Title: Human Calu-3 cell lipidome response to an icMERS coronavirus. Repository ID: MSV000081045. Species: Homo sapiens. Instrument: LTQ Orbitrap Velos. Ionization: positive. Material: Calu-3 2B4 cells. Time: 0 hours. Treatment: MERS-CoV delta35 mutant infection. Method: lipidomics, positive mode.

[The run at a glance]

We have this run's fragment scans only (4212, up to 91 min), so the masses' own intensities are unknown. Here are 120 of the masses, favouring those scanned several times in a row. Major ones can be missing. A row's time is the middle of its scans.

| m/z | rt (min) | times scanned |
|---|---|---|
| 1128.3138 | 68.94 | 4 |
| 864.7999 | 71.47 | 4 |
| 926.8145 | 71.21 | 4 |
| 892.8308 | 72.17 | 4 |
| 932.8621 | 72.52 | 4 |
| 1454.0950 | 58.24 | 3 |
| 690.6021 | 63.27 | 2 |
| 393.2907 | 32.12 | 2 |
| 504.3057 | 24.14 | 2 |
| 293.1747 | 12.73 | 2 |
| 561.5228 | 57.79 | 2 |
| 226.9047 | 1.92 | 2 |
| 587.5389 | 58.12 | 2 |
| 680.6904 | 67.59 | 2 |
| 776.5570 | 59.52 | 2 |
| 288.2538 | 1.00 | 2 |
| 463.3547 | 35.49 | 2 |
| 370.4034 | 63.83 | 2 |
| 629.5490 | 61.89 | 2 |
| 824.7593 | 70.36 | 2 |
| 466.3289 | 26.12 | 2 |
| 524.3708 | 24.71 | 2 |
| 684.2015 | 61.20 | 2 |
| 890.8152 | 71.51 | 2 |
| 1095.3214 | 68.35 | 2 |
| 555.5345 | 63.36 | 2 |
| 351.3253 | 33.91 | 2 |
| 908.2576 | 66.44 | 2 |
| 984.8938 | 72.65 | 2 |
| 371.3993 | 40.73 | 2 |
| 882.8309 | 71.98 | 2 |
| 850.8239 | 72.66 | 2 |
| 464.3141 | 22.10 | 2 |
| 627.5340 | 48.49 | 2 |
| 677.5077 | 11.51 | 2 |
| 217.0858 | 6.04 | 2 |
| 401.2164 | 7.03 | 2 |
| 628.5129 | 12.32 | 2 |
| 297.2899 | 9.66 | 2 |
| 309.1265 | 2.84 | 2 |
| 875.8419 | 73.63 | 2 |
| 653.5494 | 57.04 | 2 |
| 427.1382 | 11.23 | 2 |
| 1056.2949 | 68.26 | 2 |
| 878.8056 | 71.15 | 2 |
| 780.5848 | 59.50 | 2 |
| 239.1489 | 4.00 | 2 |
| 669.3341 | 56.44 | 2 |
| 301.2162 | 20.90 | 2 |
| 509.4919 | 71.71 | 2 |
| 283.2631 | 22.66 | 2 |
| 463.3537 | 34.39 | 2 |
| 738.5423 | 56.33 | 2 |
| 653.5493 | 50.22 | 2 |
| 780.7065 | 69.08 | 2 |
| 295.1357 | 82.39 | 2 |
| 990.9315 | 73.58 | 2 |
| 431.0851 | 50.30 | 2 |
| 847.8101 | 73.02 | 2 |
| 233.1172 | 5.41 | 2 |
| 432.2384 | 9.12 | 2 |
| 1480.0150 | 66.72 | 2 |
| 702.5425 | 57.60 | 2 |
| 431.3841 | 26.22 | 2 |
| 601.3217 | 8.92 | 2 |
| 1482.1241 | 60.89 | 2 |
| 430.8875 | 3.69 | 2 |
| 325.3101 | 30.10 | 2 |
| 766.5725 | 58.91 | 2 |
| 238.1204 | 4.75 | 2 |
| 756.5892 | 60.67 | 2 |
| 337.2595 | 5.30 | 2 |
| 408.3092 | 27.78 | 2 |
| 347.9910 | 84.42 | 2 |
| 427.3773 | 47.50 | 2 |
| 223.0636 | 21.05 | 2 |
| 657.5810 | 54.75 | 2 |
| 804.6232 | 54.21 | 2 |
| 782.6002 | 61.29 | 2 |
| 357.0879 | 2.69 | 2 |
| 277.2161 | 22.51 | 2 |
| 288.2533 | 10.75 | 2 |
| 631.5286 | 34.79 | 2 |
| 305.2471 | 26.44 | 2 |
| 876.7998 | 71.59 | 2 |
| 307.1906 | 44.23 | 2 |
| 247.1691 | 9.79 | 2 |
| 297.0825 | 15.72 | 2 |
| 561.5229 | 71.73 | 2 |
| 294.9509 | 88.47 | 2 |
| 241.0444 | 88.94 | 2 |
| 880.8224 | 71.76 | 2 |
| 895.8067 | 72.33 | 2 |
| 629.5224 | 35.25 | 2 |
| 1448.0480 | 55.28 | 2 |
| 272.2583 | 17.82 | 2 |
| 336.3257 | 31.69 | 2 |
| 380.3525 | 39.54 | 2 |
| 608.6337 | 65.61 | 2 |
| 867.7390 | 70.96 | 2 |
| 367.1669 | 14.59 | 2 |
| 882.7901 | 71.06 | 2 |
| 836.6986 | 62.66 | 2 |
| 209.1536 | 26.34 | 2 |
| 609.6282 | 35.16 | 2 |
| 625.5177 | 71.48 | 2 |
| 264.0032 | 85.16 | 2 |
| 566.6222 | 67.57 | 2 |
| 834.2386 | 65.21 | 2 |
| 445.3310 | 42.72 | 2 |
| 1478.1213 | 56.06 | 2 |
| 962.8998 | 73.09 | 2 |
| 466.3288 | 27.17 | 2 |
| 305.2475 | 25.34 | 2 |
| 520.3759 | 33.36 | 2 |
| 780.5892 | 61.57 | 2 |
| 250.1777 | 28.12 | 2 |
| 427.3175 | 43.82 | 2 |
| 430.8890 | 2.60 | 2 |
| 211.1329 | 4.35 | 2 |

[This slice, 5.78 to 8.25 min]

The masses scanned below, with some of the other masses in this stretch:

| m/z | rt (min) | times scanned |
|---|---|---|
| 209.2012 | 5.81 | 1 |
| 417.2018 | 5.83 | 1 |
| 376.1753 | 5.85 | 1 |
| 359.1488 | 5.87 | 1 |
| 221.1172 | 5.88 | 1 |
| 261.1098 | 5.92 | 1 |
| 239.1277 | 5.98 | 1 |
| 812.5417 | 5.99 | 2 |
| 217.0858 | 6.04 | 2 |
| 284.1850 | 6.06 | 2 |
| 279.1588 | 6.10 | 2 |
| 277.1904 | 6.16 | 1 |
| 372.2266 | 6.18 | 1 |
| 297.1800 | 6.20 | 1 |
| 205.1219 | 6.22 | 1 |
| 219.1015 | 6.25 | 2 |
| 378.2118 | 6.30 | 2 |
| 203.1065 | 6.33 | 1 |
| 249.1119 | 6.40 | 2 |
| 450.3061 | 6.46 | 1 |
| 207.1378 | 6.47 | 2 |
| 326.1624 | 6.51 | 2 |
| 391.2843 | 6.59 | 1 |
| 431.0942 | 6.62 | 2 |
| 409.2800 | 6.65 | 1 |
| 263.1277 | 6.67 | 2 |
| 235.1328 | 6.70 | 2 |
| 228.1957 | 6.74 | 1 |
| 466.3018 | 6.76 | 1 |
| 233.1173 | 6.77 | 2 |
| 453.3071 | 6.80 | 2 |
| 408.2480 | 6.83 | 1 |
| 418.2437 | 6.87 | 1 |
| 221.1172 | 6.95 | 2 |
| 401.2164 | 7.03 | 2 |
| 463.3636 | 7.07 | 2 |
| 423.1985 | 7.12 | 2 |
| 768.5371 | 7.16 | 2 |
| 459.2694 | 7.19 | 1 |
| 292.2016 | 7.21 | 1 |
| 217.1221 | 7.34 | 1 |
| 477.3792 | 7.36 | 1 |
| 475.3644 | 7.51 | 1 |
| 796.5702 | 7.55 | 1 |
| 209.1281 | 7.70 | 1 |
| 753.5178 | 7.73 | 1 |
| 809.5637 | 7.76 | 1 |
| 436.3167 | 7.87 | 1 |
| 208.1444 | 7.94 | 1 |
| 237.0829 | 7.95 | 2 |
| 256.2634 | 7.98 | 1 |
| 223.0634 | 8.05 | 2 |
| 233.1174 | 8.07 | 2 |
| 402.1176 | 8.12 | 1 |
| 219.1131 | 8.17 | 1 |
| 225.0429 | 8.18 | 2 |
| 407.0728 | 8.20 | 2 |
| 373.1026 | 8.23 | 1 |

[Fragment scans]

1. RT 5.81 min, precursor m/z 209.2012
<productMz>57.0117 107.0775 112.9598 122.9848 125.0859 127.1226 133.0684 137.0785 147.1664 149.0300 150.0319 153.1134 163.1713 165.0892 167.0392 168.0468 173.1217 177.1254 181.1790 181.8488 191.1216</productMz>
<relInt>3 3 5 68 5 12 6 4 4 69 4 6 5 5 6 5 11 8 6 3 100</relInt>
Low-mass fragments fit 127.1226 C7H15N2+.

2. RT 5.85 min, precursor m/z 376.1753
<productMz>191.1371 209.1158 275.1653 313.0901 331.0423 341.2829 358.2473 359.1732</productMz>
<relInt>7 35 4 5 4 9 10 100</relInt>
Best ion formula, uncertain: C20H26NO6+.
Peak assignments: 359.1732 C20H25NO5+•
Ranked candidates for C20H25NO6 [M+H]+: CCc1cc(OC)c2c(=O)c(OC)c(C=CC(=O)C(C)(C)O)[nH]c2c1OC: 0.22 | not listed: 0.78

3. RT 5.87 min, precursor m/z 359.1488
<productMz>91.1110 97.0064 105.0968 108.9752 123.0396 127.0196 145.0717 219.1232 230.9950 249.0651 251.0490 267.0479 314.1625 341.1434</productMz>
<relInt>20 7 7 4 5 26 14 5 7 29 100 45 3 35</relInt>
Best ion formula, uncertain: C20H23O6+. This scan alone may not settle the call. Some main peaks are unassigned, so the spectrum may be mixed.

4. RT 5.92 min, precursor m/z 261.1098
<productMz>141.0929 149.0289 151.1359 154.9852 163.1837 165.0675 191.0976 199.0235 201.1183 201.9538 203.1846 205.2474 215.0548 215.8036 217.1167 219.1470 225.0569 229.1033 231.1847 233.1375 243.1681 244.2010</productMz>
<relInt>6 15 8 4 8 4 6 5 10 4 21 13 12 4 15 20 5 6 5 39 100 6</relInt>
Best ion formula, uncertain: C13H18NaO4+. This scan alone may not settle the call.

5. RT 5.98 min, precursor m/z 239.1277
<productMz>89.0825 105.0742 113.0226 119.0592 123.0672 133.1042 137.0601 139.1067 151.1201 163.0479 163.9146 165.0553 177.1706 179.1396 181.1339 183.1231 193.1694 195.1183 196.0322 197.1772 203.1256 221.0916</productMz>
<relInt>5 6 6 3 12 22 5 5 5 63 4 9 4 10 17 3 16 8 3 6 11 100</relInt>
Best ion formula, uncertain: C13H19O4+. This scan alone may not settle the call. Some main peaks are unassigned, so the spectrum may be mixed.

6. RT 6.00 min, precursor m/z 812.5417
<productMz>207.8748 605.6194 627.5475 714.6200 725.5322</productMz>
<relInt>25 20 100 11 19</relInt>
Best ion formula, uncertain: C44H79NO10P+.
Peak assignments: 627.5475 C38H76O4P+ (C6H3NO6 lost)

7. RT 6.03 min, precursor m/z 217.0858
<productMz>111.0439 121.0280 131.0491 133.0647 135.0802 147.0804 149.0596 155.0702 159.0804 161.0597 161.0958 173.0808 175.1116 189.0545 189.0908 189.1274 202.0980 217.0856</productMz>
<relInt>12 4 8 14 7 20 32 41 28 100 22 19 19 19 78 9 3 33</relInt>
Composition C13H13O3+; not identified further.
Peak assignments: 111.0439 C6H7O2+ (C7H6O lost) | 131.0491 C9H7O+ (C4H6O2 lost) | 133.0647 C9H9O+ (C4H4O2 lost) | 135.0802 C9H11O+ (C4H2O2 lost) | 147.0804 C10H11O+ (C3H2O2 lost) | 149.0596 C9H9O2+ (C4H4O lost) | 159.0804 C11H11O+ (C2H2O2 lost) | 161.0597 C10H9O2+ (C3H4O lost) | 161.0958 C11H13O+ (C2O2 lost) | 189.0545 C11H9O3+ (C2H4 lost) | 189.0908 C12H13O2+ (CO lost) | 217.0856 precursor
Ranked candidates: 2-(4-ethoxybenzoyl)cyclopropane-1-carboxylic acid, CCOc1ccc(C(=O)C2CC2C(=O)O)cc1 as [M+H-H2O]+: 0.08 | 5-(4-ethoxyphenyl)furan-2-carbaldehyde, CCOc1ccc(-c2ccc(C=O)o2)cc1 as [M+H]+: 0.03 | not listed: 0.89

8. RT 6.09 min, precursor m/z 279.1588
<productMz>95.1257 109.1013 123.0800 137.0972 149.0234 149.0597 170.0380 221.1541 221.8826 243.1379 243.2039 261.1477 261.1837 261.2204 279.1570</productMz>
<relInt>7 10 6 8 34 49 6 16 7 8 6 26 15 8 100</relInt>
Composition C16H23O4+; not identified further.
Peak assignments: 109.1013 C8H13+ (C8H10O4 lost) | 123.0800 C8H11O+ (C8H12O3 lost) | 149.0234 C8H5O3+ (C8H18O lost) | 149.0597 C9H9O2+ (C7H14O2 lost) | 221.1541 C14H21O2+ (C2H2O2 lost) | 243.1379 C16H19O2+ (2 H2O lost) | 261.1477 C16H21O3+ (H2O lost) | 279.1570 precursor
Ranked candidates for C16H22O4 [M+H]+: Dibutyl phthalate, CCCCOC(=O)c1ccccc1C(=O)OCCCC: 0.16 | not listed: 0.84

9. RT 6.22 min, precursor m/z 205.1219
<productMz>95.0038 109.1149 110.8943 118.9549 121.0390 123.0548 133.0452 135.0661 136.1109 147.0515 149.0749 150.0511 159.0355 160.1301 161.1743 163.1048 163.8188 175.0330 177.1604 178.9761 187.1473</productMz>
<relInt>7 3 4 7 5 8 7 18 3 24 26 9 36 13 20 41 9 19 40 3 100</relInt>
Composition C13H17O2+; not identified further. This scan alone may not settle the call. Some main peaks are unassigned, so the spectrum may be mixed.

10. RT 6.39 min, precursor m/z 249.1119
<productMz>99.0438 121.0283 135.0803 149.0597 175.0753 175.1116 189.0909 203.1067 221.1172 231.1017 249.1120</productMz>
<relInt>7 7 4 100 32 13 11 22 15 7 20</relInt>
Composition C14H17O4+; not identified further.
Peak assignments: 99.0438 C5H7O2+ (C9H10O2 lost) | 121.0283 C7H5O2+ (C7H12O2 lost) | 149.0597 C9H9O2+ (C5H8O2 lost) | 175.0753 C11H11O2+ (C3H6O2 lost) | 175.1116 C12H15O+ (C2H2O3 lost) | 189.0909 C12H13O2+ (C2H4O2 lost) | 203.1067 C13H15O2+ (CH2O2 lost) | 221.1172 C13H17O3+ (CO lost) | 231.1017 C14H15O3+ (H2O lost) | 249.1120 precursor

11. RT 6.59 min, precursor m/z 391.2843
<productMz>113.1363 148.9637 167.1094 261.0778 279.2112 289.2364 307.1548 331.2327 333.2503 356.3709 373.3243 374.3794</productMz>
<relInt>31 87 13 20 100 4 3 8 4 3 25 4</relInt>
Best ion formula, uncertain: C24H39O4+. Some main peaks are unassigned, so the spectrum may be mixed.

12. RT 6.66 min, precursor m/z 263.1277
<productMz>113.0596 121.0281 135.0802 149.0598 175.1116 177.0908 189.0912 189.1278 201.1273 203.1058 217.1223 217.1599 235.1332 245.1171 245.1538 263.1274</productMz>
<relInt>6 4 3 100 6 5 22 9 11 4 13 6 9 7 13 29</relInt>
Composition C15H19O4+; not identified further.
Peak assignments: 113.0596 C6H9O2+ (C9H10O2 lost) | 149.0598 C9H9O2+ (C6H10O2 lost) | 175.1116 C12H15O+ (C3H4O3 lost) | 177.0908 C11H13O2+ (C4H6O2 lost) | 189.0912 C12H13O2+ (C3H6O2 lost) | 189.1278 C13H17O+ (C2H2O3 lost) | 201.1273 C14H17O+ (CH2O3 lost) | 217.1223 C14H17O2+ (CH2O2 lost) | 235.1332 C14H19O3+ (CO lost) | 245.1171 C15H17O3+ (H2O lost) | 263.1274 precursor

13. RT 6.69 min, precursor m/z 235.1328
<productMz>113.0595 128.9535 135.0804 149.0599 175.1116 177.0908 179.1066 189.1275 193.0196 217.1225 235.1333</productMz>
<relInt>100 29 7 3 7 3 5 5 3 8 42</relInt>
Composition C14H19O3+; not identified further.
Peak assignments: 113.0595 C6H9O2+ (C8H10O lost) | 135.0804 C9H11O+ (C5H8O2 lost) | 175.1116 C12H15O+ (C2H4O2 lost) | 179.1066 C11H15O2+ (C3H4O lost) | 189.1275 C13H17O+ (CH2O2 lost) | 217.1225 C14H17O2+ (H2O lost) | 235.1333 precursor

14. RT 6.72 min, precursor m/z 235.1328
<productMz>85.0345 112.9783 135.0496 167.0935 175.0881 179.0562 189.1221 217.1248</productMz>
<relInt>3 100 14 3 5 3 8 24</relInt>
Composition C14H19O3+; not identified further. This scan alone may not settle the call. Some main peaks are unassigned, so the spectrum may be mixed.

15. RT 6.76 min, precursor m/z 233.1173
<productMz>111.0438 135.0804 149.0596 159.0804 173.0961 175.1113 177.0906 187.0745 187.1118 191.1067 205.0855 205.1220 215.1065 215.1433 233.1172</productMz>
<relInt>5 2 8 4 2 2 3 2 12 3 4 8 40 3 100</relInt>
Composition C14H17O3+; not identified further.
Peak assignments: 111.0438 C6H7O2+ (C8H10O lost) | 135.0804 C9H11O+ (C5H6O2 lost) | 149.0596 C9H9O2+ (C5H8O lost) | 159.0804 C11H11O+ (C3H6O2 lost) | 173.0961 C12H13O+ (C2H4O2 lost) | 175.1113 C12H15O+ (C2H2O2 lost) | 177.0906 C11H13O2+ (C3H4O lost) | 187.0745 C12H11O2+ (C2H6O lost) | 187.1118 C13H15O+ (CH2O2 lost) | 191.1067 C12H15O2+ (C2H2O lost) | 205.0855 C12H13O3+ (C2H4 lost) | 205.1220 C13H17O2+ (CO lost) | 215.1065 C14H15O2+ (H2O lost) | 233.1172 precursor

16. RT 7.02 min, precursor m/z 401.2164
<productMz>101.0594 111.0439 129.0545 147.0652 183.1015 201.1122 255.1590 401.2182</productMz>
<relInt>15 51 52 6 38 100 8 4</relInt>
Composition C20H33O8+; not identified further. Class: Carboxylic acids and derivatives.
Peak assignments: 101.0594 C5H9O2+ | 111.0439 C6H7O2+ | 129.0545 C6H9O3+ | 147.0652 C6H11O4+ | 183.1015 C10H15O3+ | 201.1122 C10H17O4+ | 255.1590 C14H23O4+ (C6H10O4 lost) | 401.2182 precursor

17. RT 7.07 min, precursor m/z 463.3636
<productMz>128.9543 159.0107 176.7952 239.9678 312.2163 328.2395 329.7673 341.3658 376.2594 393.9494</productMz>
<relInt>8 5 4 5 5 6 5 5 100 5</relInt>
Tentative formulas, best first: C26H47N4O3+, score 0.18.

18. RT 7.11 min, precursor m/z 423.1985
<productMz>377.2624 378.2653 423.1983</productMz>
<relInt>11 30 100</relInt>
Composition C20H32NaO8+; not identified further. Another ion of the same compound would help confirm this.

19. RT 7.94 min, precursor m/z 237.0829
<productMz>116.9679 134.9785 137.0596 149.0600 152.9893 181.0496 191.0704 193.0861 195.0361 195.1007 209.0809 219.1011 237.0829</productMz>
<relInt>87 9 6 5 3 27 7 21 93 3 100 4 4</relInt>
Likely inorganic or metal-containing ion.

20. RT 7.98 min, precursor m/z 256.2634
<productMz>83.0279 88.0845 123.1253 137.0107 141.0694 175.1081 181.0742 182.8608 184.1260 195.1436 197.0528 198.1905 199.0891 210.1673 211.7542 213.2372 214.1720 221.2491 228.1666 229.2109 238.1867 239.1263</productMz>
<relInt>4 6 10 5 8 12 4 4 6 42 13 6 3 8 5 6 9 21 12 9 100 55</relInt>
Best ion formula, uncertain: C16H34NO+.

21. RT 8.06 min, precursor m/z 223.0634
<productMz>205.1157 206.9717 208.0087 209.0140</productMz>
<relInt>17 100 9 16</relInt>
Likely siloxane background ion. This scan alone may not settle the call.

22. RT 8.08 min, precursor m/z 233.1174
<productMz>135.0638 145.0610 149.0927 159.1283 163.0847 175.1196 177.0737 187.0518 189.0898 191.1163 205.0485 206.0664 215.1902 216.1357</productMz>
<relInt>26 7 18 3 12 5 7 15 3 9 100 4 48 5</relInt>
Composition C14H17O3+; not identified further. This scan alone may not settle the call. Some main peaks are unassigned, so the spectrum may be mixed.

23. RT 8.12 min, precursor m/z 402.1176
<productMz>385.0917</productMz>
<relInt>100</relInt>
Best ion formula, uncertain: C20H20NO8+.
Peak assignments: 385.0917 C20H17O8+ (NH3 lost)

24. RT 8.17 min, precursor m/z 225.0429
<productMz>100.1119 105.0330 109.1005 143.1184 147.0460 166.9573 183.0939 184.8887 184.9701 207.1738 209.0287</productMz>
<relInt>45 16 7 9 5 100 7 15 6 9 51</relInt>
Unknown.

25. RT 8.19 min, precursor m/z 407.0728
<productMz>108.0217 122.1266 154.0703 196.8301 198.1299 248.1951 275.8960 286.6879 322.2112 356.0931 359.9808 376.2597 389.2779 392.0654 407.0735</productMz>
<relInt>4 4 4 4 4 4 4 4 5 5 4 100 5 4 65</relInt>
Best ion formula, uncertain: C20H16NaO8+. Another ion of the same compound would help confirm this. Some main peaks are unassigned, so the spectrum may be mixed.

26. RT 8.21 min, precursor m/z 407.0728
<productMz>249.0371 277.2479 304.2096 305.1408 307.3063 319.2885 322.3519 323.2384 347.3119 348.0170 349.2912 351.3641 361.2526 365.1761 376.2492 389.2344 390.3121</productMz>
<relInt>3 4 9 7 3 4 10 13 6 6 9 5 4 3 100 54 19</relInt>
Best ion formula, uncertain: C20H16NaO8+. Another ion of the same compound would help confirm this. Some main peaks are unassigned, so the spectrum may be mixed.

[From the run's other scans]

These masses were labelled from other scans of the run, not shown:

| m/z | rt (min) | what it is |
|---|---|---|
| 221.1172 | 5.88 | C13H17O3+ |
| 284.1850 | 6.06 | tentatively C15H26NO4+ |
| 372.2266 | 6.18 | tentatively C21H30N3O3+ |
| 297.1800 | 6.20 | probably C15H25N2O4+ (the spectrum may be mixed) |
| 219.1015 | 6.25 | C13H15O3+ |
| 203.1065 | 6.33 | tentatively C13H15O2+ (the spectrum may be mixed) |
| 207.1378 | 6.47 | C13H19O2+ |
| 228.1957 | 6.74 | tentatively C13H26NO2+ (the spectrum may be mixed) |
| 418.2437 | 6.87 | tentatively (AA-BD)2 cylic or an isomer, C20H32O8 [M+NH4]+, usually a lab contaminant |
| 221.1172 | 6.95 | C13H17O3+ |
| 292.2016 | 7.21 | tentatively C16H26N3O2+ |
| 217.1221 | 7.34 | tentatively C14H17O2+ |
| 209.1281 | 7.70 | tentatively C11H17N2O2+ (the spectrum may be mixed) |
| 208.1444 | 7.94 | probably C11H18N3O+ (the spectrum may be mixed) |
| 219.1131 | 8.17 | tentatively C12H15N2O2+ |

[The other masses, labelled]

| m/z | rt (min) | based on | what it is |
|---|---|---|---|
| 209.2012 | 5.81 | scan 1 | not assigned |
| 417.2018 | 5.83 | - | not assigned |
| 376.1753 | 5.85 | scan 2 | tentatively C20H26NO6+ |
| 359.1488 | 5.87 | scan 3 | tentatively C20H23O6+ (the spectrum may be mixed) |
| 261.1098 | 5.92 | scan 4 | tentatively C13H18NaO4+ |
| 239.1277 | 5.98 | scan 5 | tentatively C13H19O4+ (the spectrum may be mixed) |
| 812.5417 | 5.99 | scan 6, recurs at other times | tentatively C44H79NO10P+ (perhaps background, or a peak's tail) |
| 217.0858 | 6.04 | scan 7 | C13H13O3+ |
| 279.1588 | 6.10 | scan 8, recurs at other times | C16H23O4+ (perhaps background, or a peak's tail) |
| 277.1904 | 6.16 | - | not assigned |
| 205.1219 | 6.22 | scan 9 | probably C13H17O2+ (the spectrum may be mixed) |
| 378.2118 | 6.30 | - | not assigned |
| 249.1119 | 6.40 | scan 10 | C14H17O4+ |
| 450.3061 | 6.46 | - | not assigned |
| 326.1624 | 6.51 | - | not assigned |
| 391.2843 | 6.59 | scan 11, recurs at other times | tentatively C24H39O4+ (the spectrum may be mixed) (perhaps background, or a peak's tail) |
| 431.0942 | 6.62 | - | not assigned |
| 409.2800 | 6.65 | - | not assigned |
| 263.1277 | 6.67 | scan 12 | C15H19O4+ |
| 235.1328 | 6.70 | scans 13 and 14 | C14H19O3+ |
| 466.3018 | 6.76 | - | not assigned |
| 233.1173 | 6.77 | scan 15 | C14H17O3+ |
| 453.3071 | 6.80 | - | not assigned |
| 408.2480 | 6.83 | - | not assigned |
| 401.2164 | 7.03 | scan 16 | C20H33O8+ |
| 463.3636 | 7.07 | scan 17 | not assigned |
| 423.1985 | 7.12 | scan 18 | probably C20H32NaO8+ |
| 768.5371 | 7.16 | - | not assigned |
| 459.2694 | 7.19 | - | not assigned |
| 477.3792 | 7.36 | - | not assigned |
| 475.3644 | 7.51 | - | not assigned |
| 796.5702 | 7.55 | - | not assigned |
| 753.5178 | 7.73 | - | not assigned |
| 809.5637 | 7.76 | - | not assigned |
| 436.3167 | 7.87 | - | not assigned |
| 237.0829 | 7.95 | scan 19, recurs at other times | probably an inorganic or metal-containing ion (perhaps background, or a peak's tail) |
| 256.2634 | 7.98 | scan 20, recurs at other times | tentatively C16H34NO+ (perhaps background, or a peak's tail) |
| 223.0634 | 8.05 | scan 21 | probably a siloxane background ion |
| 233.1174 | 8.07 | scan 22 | probably C14H17O3+ (the spectrum may be mixed) |
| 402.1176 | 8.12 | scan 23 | tentatively C20H20NO8+ |
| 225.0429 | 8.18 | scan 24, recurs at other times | not assigned (perhaps background, or a peak's tail) |
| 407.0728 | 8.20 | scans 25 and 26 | tentatively C20H16NaO8+ (the spectrum may be mixed) |
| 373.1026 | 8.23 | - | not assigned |